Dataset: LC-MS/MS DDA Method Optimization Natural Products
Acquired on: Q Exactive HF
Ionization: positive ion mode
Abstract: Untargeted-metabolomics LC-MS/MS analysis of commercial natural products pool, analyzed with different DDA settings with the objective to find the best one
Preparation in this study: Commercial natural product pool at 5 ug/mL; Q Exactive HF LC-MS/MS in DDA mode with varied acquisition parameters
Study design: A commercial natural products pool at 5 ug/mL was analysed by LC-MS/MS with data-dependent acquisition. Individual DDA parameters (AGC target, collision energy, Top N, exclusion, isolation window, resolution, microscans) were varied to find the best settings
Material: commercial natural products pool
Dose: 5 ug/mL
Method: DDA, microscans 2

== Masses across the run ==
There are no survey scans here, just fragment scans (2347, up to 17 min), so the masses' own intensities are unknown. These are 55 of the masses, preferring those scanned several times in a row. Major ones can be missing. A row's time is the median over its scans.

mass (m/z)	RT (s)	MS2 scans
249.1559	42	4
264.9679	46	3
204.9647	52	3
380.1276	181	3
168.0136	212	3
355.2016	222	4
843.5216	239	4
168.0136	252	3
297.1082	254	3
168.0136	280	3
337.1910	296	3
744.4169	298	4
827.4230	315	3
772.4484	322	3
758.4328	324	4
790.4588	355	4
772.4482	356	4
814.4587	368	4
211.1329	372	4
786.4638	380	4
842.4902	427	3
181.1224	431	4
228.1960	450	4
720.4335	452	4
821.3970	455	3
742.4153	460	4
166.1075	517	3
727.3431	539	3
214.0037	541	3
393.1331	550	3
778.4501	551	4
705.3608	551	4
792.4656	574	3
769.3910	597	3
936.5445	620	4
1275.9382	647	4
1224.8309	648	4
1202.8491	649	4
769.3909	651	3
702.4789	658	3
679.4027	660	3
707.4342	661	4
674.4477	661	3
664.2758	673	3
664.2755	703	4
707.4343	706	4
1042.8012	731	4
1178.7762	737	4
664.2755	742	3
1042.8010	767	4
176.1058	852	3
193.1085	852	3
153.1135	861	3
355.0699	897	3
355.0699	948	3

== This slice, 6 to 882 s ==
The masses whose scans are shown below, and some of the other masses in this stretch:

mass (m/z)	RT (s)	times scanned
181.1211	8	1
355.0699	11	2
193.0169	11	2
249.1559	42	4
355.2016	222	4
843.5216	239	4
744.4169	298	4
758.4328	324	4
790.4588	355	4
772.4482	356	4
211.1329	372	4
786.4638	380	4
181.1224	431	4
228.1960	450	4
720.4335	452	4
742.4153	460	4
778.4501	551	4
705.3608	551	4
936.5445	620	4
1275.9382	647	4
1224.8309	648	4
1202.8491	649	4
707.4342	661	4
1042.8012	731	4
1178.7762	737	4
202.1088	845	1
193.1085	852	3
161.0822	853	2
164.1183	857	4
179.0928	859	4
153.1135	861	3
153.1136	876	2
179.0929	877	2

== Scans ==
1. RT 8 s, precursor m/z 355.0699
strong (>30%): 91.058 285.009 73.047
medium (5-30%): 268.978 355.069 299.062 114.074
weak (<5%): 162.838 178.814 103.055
Reads as siloxane background ion.

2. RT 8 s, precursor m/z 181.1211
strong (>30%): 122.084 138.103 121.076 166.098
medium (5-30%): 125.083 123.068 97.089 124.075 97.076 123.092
Low-mass fragments fit 166.098 C8H12N3O+, 138.103 C7H12N3+, 125.083 C5H9N4+, 123.092 C7H11N2+, 121.076 C7H9N2+.

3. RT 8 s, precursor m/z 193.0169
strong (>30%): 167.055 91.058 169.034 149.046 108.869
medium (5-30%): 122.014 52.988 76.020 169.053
Reads as siloxane background ion.

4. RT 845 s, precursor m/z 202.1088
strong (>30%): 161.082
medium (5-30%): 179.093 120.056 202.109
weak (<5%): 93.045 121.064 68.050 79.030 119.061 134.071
Ion formula C10H12N5+; adduct and structure open.
Peak formulas, by exact mass:
  202.109 C10H12N5+ precursor
  161.082 C8H9N4+ (C2H3N lost)
  120.056 C6H6N3+ (C4H6N2 lost)
  93.045 C5H5N2+

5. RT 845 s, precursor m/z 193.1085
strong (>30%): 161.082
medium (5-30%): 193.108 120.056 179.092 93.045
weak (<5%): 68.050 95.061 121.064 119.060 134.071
C9H13N4O+; most likely C9H12N4O as [M+H]+. No structure assigned.
Peak formulas, by exact mass:
  193.108 C9H13N4O+ precursor
  179.092 C8H11N4O+ (CH2 lost)
  161.082 C8H9N4+ (CH4O lost)
  120.056 C6H6N3+ (C3H7NO lost)
  93.045 C5H5N2+

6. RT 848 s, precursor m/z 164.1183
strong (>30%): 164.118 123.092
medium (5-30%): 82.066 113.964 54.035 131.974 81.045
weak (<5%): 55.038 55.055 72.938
Ion formula C9H14N3+; adduct and structure open.
Peak formulas, by exact mass:
  164.118 C9H14N3+ precursor
  123.092 C7H11N2+ (C2H3N lost)
  82.066 C5H8N+ (C4H6N2 lost)
  81.045 C4H5N2+ (C5H9N lost)
  55.055 C4H7+
  54.035 C3H4N+

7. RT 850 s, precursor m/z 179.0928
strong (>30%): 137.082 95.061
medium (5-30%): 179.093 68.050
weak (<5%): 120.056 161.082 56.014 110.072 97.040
Ion formula C8H11N4O+; adduct and structure open.
Peak formulas, by exact mass:
  179.093 C8H11N4O+ precursor
  137.082 C6H9N4+ (C2H2O lost)
  120.056 C6H6N3+ (C2H5NO lost)
  95.061 C5H7N2+ (C3H4N2O lost)
  68.050 C4H6N+

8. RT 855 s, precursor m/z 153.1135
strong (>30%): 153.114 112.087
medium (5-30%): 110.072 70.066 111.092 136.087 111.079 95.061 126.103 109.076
Ion formula C7H13N4+; adduct and structure open.
Peak formulas, by exact mass:
  153.114 C7H13N4+ precursor
  136.087 C7H10N3+ (NH3 lost)
  126.103 C6H12N3+ (HCN lost)
  112.087 C5H10N3+ (C2H3N lost)
  111.092 C6H11N2+ (CH2N2 lost)
  110.072 C5H8N3+ (C2H5N lost)
  109.076 C6H9N2+ (CH4N2 lost)
  95.061 C5H7N2+ (C2H6N2 lost)
  70.066 C4H8N+ (C3H5N3 lost)

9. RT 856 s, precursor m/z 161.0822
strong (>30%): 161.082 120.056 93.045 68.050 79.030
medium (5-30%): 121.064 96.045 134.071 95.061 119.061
Ion formula C8H9N4+; adduct and structure open.
Peak formulas, by exact mass:
  161.082 C8H9N4+ precursor
  134.071 C7H8N3+ (HCN lost)
  121.064 C6H7N3+•
  120.056 C6H6N3+ (C2H3N lost)
  119.061 C7H7N2+ (CH2N2 lost)
  95.061 C5H7N2+ (C3H2N2 lost)
  93.045 C5H5N2+ (C3H4N2 lost)
  79.030 C4H3N2+ (C4H6N2 lost)
  68.050 C4H6N+ (C4H3N3 lost)

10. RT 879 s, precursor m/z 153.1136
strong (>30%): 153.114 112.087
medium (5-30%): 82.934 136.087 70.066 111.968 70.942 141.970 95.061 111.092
Ion formula C7H13N4+; adduct and structure open.
Peak formulas, by exact mass:
  153.114 C7H13N4+ precursor
  136.087 C7H10N3+ (NH3 lost)
  112.087 C5H10N3+ (C2H3N lost)
  111.092 C6H11N2+ (CH2N2 lost)
  95.061 C5H7N2+ (C2H6N2 lost)
  70.066 C4H8N+ (C3H5N3 lost)

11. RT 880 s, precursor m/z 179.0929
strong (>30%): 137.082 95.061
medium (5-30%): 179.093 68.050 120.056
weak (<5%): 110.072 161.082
Ion formula C8H11N4O+; adduct and structure open.
Peak formulas, by exact mass:
  179.093 C8H11N4O+ precursor
  137.082 C6H9N4+ (C2H2O lost)
  120.056 C6H6N3+ (C2H5NO lost)
  95.061 C5H7N2+ (C3H4N2O lost)
  68.050 C4H6N+

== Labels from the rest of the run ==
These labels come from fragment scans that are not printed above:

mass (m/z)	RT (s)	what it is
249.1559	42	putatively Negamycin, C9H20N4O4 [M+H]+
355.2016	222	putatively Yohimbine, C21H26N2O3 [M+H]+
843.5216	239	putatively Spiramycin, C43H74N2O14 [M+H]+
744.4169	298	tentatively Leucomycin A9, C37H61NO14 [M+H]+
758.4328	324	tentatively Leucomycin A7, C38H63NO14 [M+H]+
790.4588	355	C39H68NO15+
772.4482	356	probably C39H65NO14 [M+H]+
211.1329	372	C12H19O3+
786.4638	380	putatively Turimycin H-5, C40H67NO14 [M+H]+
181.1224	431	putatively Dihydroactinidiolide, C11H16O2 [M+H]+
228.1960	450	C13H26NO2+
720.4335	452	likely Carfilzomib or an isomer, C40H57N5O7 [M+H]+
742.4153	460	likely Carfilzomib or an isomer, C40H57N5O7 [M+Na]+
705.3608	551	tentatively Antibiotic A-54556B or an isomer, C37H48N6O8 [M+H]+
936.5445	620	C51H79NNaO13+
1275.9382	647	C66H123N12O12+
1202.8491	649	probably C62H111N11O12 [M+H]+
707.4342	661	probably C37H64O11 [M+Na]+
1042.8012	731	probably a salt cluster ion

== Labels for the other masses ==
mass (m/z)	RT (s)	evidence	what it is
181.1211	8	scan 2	not assigned
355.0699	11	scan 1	probably a siloxane background ion
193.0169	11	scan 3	probably a siloxane background ion
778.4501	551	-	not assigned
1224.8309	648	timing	probably [M+Na]+ of the molecule that gives 1202.8491 (C62H111N11O12)
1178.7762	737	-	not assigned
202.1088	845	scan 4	C10H12N5+
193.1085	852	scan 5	probably C9H12N4O [M+H]+
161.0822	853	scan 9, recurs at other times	C8H9N4+ (perhaps background, or a peak's tail)
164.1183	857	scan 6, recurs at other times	C9H14N3+ (perhaps background, or a peak's tail)
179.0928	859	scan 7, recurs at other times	C8H11N4O+ (perhaps background, or a peak's tail)
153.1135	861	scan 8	C7H13N4+
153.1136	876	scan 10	C7H13N4+
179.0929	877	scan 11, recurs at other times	C8H11N4O+ (perhaps background, or a peak's tail)

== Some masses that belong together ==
- At 649 s, 2 masses probably come from one molecule, C62H111N11O12: 1202.8491 [M+H]+ and 1224.8309 [M+Na]+.